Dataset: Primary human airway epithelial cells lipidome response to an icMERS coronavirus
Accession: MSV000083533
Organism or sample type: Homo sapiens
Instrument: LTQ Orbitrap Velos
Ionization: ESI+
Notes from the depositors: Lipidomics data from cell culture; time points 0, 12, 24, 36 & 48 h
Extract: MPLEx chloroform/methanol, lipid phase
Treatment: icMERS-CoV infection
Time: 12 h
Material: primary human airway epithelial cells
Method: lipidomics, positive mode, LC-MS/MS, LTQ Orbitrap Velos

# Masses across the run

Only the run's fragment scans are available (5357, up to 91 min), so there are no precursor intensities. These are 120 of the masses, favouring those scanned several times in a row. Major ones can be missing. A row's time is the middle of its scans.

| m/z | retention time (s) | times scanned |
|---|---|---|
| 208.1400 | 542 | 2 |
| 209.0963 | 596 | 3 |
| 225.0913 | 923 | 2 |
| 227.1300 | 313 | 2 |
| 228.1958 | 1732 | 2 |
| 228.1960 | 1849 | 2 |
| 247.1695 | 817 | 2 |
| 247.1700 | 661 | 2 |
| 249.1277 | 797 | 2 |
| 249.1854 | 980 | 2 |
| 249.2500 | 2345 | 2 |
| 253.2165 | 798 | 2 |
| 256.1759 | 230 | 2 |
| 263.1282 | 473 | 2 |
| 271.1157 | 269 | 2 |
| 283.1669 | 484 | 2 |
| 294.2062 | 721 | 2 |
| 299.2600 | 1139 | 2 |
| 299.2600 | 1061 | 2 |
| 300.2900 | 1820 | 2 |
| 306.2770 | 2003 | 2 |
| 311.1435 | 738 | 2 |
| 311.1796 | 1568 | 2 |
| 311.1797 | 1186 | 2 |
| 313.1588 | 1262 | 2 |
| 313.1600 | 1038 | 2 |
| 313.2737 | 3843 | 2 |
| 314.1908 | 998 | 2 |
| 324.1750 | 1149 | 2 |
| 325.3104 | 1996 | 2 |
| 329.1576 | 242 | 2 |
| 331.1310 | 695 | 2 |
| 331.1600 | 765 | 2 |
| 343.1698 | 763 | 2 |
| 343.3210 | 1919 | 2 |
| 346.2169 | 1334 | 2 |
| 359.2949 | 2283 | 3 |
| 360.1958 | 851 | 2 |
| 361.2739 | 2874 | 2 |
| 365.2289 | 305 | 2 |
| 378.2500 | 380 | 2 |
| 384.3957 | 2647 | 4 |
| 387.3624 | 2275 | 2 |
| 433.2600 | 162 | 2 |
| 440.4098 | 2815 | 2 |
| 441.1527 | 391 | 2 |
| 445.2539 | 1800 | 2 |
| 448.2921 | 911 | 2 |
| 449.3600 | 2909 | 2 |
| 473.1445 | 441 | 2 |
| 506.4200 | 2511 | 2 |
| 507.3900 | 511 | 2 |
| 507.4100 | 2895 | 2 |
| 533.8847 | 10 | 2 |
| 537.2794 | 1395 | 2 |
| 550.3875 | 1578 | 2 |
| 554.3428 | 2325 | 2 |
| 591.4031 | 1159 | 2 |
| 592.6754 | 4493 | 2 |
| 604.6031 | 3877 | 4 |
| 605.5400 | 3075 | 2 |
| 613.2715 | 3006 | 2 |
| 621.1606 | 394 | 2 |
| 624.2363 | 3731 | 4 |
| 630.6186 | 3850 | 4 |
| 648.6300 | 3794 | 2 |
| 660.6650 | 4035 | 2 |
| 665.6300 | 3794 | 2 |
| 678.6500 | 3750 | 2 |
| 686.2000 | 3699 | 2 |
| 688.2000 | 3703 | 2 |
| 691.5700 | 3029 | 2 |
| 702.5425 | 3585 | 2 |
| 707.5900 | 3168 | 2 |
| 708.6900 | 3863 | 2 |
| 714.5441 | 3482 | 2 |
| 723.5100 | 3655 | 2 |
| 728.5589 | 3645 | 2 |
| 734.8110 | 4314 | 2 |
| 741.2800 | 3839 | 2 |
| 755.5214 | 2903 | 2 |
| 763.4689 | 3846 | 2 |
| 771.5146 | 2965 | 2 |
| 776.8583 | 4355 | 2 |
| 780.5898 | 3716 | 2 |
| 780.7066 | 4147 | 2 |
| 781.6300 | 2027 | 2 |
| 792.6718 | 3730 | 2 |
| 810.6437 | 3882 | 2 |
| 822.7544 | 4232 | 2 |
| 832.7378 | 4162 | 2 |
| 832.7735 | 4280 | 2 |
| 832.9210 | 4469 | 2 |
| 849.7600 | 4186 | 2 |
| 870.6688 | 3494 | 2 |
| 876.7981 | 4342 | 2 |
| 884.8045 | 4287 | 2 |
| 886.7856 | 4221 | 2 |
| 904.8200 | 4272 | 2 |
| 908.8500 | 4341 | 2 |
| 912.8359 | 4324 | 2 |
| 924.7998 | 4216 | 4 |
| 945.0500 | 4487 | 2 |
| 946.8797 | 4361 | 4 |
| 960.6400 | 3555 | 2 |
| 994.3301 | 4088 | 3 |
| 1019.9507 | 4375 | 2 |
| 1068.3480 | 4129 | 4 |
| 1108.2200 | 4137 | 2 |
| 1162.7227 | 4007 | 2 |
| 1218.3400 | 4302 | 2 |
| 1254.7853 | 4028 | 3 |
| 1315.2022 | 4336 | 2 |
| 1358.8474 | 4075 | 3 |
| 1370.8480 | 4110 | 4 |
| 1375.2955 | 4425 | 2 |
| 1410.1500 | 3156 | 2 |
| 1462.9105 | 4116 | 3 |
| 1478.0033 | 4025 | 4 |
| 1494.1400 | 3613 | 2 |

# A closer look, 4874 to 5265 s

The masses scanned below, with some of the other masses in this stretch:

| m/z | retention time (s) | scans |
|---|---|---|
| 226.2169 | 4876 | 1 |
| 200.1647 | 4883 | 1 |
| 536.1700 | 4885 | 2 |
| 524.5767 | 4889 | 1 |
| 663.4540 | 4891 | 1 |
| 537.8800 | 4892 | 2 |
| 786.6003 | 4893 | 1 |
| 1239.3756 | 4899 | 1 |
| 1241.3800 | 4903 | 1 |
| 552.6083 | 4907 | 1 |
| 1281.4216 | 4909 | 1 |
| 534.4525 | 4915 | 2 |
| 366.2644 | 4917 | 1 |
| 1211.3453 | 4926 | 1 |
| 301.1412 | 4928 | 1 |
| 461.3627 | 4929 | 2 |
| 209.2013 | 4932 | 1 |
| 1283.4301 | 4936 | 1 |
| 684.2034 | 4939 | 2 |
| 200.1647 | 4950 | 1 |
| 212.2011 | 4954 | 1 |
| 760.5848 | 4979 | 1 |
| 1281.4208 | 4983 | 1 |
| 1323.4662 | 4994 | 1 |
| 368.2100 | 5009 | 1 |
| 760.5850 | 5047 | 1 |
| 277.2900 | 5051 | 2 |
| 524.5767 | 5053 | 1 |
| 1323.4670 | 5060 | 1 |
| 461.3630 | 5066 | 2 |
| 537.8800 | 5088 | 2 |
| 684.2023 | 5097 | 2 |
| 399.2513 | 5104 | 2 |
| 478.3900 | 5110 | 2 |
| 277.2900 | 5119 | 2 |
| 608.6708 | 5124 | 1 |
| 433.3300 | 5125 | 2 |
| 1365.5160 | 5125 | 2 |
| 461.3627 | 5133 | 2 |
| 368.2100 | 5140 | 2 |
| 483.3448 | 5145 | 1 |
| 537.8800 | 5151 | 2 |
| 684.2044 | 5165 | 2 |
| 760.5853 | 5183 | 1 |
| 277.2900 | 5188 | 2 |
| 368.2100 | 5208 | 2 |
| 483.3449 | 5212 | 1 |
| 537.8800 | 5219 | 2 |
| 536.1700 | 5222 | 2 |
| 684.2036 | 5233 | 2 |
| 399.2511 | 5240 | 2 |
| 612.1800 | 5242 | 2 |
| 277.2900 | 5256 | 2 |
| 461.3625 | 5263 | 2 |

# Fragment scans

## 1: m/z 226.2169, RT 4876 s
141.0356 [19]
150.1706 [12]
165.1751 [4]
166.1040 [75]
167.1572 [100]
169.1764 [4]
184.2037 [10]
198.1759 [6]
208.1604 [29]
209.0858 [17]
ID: Ion formula probably C14H28NO+. A better scan would help confirm this. Much of the strong signal is not assigned to this ion.

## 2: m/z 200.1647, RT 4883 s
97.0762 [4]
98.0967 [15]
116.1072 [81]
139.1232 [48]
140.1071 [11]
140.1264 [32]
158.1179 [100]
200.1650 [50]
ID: C11H22NO2+; most likely C11H21NO2 as [M+H]+. No structure assigned. Estimated probability 0.74.
Annotated peaks:
98.0967 C6H12N+ (C5H10O2 lost)
116.1072 C6H14NO+ (C5H8O lost)
140.1071 C8H14NO+ (C3H8O lost)
158.1179 C8H16NO2+ (C3H6 lost)
200.1650 C11H22NO2+ precursor

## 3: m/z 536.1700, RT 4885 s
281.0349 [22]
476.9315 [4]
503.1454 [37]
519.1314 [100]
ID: Likely siloxane background ion. A better scan would help confirm this. Estimated probability 0.93.

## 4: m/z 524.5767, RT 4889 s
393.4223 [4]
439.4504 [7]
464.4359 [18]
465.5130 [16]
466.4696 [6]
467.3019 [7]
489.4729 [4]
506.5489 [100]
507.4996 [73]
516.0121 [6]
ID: The ion is C35H74NO+. A better scan would help confirm this.

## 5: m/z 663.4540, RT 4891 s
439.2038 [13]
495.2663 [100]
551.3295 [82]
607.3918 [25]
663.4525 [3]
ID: [M+H]+ of C42H63O4P, probably Tris(2,4-di-tert-butylphenyl)phosphate, CC(C)(C)c1ccc(OP(=O)(Oc2ccc(C(C)(C)C)cc2C(C)(C)C)Oc2ccc(C(C)(C)C)cc2C(C)(C)C)c(C(C)(C)C)c1. Estimated probability 0.80. Likely class: Organic phosphoric acids and derivatives.
Annotated peaks:
439.2038 C26H32O4P+
495.2663 C30H40O4P+ (C12H24 lost)
551.3295 C34H48O4P+ (C8H16 lost)
607.3918 C38H56O4P+ (C4H8 lost)
663.4525 C42H64O4P+ precursor
Chance of each structure for C42H63O4P [M+H]+:
80% Tris(2,4-di-tert-butylphenyl)phosphate, CC(C)(C)c1ccc(OP(=O)(Oc2ccc(C(C)(C)C)cc2C(C)(C)C)Oc2ccc(C(C)(C)C)cc2C(C)(C)C)c(C(C)(C)C)c1
4% tris(3,5-ditert-butylphenyl) phosphate, CC(C)(C)c1cc(OP(=O)(Oc2cc(C(C)(C)C)cc(C(C)(C)C)c2)Oc2cc(C(C)(C)C)cc(C(C)(C)C)c2)cc(C(C)(C)C)c1
16% something else

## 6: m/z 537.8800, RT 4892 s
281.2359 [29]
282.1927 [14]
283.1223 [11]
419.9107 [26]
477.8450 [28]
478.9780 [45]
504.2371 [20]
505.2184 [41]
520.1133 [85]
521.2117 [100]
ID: Likely inorganic or metal-containing ion. A better scan would help confirm this. Estimated probability 0.78.

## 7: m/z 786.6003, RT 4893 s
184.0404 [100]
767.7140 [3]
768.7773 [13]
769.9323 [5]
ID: Ion formula probably C44H85NO8P+. Estimated probability 0.77. Likely class: Glycerophospholipids.
Annotated peaks:
184.0404 C11H6NO2+

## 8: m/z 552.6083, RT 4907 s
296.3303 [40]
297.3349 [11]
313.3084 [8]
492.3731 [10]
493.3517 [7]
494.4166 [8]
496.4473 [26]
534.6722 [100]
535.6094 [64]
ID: Ion formula probably C37H78NO+.

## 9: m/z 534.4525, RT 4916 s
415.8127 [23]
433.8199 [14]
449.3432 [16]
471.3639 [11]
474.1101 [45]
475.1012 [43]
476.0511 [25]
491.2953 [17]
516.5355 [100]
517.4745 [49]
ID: Ion formula probably C33H60NO4+. A better scan would help confirm this.

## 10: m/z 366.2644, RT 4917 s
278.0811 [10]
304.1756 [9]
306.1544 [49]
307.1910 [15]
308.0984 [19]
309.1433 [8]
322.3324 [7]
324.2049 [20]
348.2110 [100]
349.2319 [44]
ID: Ion formula probably C21H36NO4+. Much of the strong signal is not assigned to this ion.

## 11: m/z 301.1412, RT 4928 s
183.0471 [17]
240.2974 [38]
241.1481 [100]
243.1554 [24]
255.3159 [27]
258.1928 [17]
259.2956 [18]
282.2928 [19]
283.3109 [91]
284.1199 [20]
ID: Formula: undetermined. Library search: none.

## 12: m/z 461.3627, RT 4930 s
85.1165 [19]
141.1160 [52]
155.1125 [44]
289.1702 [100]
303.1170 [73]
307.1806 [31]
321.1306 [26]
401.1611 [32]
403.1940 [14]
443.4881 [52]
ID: Ion formula probably C29H49O4+. A better scan would help confirm this. Much of the strong signal is not assigned to this ion.

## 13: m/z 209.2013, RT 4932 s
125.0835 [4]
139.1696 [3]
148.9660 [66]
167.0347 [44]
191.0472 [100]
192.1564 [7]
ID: The ion is C13H25N2+. A better scan would help confirm this. Much of the strong signal is not assigned to this ion.

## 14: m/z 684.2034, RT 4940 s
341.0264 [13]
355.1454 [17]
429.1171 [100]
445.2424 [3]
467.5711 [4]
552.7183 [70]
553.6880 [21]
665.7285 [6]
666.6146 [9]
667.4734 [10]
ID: Likely siloxane background ion. A better scan would help confirm this. Estimated probability 0.93.

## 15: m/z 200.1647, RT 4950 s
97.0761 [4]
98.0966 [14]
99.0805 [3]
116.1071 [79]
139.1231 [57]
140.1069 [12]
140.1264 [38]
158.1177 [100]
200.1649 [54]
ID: C11H22NO2+; most likely C11H21NO2 as [M+H]+. No structure assigned. Estimated probability 0.74.
Annotated peaks:
98.0966 C6H12N+ (C5H10O2 lost)
116.1071 C6H14NO+ (C5H8O lost)
140.1069 C8H14NO+ (C3H8O lost)
158.1177 C8H16NO2+ (C3H6 lost)
200.1649 C11H22NO2+ precursor

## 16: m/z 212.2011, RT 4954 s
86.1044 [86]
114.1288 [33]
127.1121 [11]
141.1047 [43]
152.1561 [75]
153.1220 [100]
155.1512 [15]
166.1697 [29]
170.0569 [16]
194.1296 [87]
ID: Ion formula probably C13H26NO+. Much of the strong signal is not assigned to this ion.

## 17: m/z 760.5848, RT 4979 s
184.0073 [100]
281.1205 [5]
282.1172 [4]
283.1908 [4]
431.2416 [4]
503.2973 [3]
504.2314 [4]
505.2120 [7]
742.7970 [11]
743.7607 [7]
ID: Ion formula probably C42H83NO8P+. Estimated probability 0.89. Likely class: Glycerophospholipids.
Annotated peaks:
283.1908 C16H27O4+

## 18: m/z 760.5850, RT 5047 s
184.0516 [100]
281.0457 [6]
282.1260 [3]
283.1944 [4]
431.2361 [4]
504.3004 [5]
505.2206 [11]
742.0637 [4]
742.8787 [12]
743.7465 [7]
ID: Probably PC 34:1, C42H82NO8P, as [M+H]+. Estimated probability 0.75.

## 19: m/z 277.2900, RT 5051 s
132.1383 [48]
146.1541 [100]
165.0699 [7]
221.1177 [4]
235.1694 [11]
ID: Formula: undetermined. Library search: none.

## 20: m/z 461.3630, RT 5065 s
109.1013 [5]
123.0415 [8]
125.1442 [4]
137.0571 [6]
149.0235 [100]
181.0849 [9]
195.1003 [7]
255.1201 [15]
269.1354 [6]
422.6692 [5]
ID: Ion formula probably C29H49O4+. This spectrum alone may not be enough to confirm it. Estimated probability 0.73.
Annotated peaks:
109.1013 C8H13+
149.0235 C8H5O3+

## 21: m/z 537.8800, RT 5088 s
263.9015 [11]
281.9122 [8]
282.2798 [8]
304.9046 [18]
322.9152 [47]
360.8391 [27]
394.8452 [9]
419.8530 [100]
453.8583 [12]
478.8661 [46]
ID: Likely inorganic or metal-containing ion. Estimated probability 0.80.

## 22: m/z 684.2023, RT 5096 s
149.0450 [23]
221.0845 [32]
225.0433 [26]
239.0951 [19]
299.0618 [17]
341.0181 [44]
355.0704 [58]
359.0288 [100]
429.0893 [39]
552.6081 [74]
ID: Likely siloxane background ion. Estimated probability 0.95.

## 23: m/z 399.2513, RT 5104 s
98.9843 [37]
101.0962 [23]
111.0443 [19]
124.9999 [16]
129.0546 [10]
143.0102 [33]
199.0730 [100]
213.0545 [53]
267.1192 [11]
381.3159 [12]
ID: [M+H]+ of C18H39O7P; probably Tri(butoxyethyl)phosphate, CCCCOCCOP(=O)(OCCOCCCC)OCCOCCCC or a near isomer. Estimated probability 0.85. Likely class: Organic phosphoric acids and derivatives.
Annotated peaks:
98.9843 H4O4P+
101.0962 C6H13O+
111.0443 C6H7O2+
124.9999 C2H6O4P+
129.0546 C6H9O3+
143.0102 C2H8O5P+
199.0730 C6H16O5P+
Chance of each structure for C18H39O7P [M+H]+:
40% Tri(butoxyethyl)phosphate, CCCCOCCOP(=O)(OCCOCCCC)OCCOCCCC
60% something else

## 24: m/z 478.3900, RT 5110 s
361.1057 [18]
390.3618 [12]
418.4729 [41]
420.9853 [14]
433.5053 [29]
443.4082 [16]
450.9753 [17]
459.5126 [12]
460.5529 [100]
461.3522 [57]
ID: Ion formula probably C29H52NO4+. Much of the strong signal is not assigned to this ion.

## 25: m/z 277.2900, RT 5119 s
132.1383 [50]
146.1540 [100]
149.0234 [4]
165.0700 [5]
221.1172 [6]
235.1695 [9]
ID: Formula: undetermined. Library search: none.

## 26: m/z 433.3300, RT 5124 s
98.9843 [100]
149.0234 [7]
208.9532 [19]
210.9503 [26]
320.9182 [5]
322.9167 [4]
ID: Ion formula probably C27H45O4+. A better scan would help confirm this. Much of the strong signal is not assigned to this ion.

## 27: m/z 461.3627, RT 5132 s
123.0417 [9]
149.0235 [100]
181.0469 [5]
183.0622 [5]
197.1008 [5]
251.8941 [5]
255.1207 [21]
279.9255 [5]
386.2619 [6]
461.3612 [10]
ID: C29H49O4+; most likely C29H48O4 as [M+H]+. No structure assigned. Estimated probability 0.75. Likely class: Benzene and substituted derivatives.
Annotated peaks:
149.0235 C8H5O3+
461.3612 C29H49O4+ precursor
Chance of each structure for C29H48O4 [M+H]+:
20% 1-O-decyl 2-O-undecyl benzene-1,2-dicarboxylate, CCCCCCCCCCCOC(=O)c1ccccc1C(=O)OCCCCCCCCCC
7% 2-henicosoxycarbonylbenzoic acid, CCCCCCCCCCCCCCCCCCCCCOC(=O)c1ccccc1C(=O)O
73% something else

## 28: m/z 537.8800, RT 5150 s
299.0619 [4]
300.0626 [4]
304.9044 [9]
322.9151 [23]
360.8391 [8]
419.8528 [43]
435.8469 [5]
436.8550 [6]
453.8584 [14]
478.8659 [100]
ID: Likely inorganic or metal-containing ion. Estimated probability 0.80.

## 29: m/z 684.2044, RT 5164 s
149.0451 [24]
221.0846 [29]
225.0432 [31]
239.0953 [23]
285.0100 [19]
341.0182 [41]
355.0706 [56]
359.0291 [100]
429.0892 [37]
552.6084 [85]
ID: Likely siloxane background ion. Estimated probability 0.95.

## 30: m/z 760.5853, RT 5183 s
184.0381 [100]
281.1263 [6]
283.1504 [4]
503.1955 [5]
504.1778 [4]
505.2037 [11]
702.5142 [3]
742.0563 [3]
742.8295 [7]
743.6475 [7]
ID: C42H83NO8P+; most likely C42H83NO8P as [M]+. No structure assigned. Estimated probability 0.89. Likely class: Glycerophospholipids.
Annotated peaks:
184.0381 C4H11NO5P+

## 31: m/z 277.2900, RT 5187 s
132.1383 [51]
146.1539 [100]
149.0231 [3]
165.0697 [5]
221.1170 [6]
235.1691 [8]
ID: Formula: undetermined. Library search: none.

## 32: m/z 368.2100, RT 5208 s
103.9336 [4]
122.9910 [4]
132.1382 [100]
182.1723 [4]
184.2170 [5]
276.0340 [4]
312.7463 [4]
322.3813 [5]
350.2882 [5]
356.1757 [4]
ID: Fragments with one fitting formula: 132.1382 C7H18NO+. Ranked ion formulas (unconfirmed): C16H34NO6S+ 0.09. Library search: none.

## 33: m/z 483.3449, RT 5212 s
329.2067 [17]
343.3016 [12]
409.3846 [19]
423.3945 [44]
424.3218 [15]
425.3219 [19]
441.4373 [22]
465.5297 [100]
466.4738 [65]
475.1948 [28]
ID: Ion formula probably C29H48NaO4+. Another ion of the same compound would help confirm this.

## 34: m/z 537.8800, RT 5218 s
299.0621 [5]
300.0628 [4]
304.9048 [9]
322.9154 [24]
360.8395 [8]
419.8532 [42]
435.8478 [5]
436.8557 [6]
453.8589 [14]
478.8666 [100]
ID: Likely inorganic or metal-containing ion. Estimated probability 0.80.

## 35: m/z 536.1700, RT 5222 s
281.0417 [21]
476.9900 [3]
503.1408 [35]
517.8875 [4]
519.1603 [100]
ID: Likely siloxane background ion. A better scan would help confirm this. Estimated probability 0.93.

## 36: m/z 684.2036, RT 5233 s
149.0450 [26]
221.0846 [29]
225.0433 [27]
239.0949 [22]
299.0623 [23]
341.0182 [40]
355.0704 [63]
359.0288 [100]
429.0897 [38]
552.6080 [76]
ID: Likely siloxane background ion. Estimated probability 0.95.

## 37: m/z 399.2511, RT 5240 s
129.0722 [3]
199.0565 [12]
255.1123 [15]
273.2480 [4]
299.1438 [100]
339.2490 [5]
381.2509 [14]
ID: The ion is C18H40O7P+. A better scan would help confirm this. Much of the strong signal is not assigned to this ion.

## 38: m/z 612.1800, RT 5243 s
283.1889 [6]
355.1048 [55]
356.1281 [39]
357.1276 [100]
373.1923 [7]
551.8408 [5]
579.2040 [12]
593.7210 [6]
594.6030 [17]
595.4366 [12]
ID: Likely siloxane background ion. A better scan would help confirm this. Estimated probability 0.93.

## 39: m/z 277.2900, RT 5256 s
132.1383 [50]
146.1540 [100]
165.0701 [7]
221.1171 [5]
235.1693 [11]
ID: Formula: undetermined. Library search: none.

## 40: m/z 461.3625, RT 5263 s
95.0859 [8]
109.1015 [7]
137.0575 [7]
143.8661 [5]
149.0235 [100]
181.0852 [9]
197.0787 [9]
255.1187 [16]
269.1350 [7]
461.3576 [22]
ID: Ion formula probably C29H49O4+. This spectrum alone may not be enough to confirm it. Estimated probability 0.71.
Annotated peaks:
95.0859 C7H11+
109.1015 C8H13+
149.0235 C8H5O3+
181.0852 C10H13O3+
461.3576 C29H49O4+ precursor

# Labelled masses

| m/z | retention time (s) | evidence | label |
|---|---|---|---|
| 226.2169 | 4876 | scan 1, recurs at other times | tentatively C14H28NO+ (the spectrum may be mixed) (perhaps background, or a peak's tail) |
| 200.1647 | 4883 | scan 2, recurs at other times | probably C11H21NO2 [M+H]+ (perhaps background, or a peak's tail) |
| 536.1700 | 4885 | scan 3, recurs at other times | probably a siloxane background ion (perhaps background, or a peak's tail) |
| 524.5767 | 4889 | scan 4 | probably C35H74NO+ |
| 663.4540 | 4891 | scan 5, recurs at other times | likely Tris(2,4-di-tert-butylphenyl)phosphate, C42H63O4P [M+H]+, usually a lab contaminant (perhaps background, or a peak's tail) |
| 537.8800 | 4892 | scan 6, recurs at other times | probably an inorganic or metal-containing ion (perhaps background, or a peak's tail) |
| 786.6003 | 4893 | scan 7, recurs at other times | tentatively C44H85NO8P+ (perhaps background, or a peak's tail) |
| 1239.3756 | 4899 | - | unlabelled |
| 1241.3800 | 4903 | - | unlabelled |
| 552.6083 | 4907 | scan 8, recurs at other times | tentatively C37H78NO+ (perhaps background, or a peak's tail) |
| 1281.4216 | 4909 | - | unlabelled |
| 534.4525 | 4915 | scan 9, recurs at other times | tentatively C33H60NO4+ (perhaps background, or a peak's tail) |
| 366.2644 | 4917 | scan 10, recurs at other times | tentatively C21H36NO4+ (the spectrum may be mixed) (perhaps background, or a peak's tail) |
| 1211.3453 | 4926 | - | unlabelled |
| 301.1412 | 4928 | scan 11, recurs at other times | unlabelled (perhaps background, or a peak's tail) |
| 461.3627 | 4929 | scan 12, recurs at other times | tentatively C29H49O4+ (the spectrum may be mixed) (perhaps background, or a peak's tail) |
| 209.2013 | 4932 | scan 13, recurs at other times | probably C13H25N2+ (the spectrum may be mixed) (perhaps background, or a peak's tail) |
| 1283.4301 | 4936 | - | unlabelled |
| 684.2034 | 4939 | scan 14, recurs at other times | probably a siloxane background ion (perhaps background, or a peak's tail) |
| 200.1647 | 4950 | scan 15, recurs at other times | probably C11H21NO2 [M+H]+ (perhaps background, or a peak's tail) |
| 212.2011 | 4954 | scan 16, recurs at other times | tentatively C13H26NO+ (the spectrum may be mixed) (perhaps background, or a peak's tail) |
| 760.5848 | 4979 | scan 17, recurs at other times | tentatively C42H83NO8P+ (perhaps background, or a peak's tail) |
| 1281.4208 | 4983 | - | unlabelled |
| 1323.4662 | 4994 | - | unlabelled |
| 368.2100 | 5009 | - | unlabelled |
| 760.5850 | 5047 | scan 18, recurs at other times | likely PC 34:1, C42H82NO8P [M+H]+ (perhaps background, or a peak's tail) |
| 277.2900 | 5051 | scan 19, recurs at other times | unlabelled (perhaps background, or a peak's tail) |
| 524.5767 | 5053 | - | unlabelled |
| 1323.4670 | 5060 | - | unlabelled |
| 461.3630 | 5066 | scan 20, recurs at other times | tentatively C29H49O4+ (perhaps background, or a peak's tail) |
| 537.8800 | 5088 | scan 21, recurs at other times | probably an inorganic or metal-containing ion (perhaps background, or a peak's tail) |
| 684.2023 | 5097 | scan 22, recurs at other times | probably a siloxane background ion (perhaps background, or a peak's tail) |
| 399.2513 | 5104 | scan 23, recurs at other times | likely Tri(butoxyethyl)phosphate or an isomer, C18H39O7P [M+H]+, usually a lab contaminant (perhaps background, or a peak's tail) |
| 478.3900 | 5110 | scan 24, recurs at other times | tentatively C29H52NO4+ (the spectrum may be mixed) (perhaps background, or a peak's tail) |
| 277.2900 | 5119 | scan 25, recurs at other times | unlabelled (perhaps background, or a peak's tail) |
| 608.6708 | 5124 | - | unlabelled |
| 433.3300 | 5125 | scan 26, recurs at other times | tentatively C27H45O4+ (the spectrum may be mixed) (perhaps background, or a peak's tail) |
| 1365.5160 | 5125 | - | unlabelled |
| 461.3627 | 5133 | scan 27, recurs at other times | probably C29H48O4 [M+H]+ (perhaps background, or a peak's tail) |
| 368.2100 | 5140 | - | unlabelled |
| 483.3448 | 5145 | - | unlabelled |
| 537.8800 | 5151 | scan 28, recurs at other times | probably an inorganic or metal-containing ion (perhaps background, or a peak's tail) |
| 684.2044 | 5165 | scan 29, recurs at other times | probably a siloxane background ion (perhaps background, or a peak's tail) |
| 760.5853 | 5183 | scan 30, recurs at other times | probably C42H83NO8P [M]+ (perhaps background, or a peak's tail) |
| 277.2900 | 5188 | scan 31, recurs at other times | unlabelled (perhaps background, or a peak's tail) |
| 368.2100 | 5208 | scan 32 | unlabelled |
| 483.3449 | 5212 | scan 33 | tentatively C29H48NaO4+ |
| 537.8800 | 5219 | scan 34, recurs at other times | probably an inorganic or metal-containing ion (perhaps background, or a peak's tail) |
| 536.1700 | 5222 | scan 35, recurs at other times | probably a siloxane background ion (perhaps background, or a peak's tail) |
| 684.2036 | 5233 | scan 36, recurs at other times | probably a siloxane background ion (perhaps background, or a peak's tail) |
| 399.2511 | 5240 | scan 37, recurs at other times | probably C18H40O7P+ (the spectrum may be mixed) (perhaps background, or a peak's tail) |
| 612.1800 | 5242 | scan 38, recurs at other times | probably a siloxane background ion (perhaps background, or a peak's tail) |
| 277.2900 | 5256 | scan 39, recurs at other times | unlabelled (perhaps background, or a peak's tail) |
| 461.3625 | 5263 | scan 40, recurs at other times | tentatively C29H49O4+ (perhaps background, or a peak's tail) |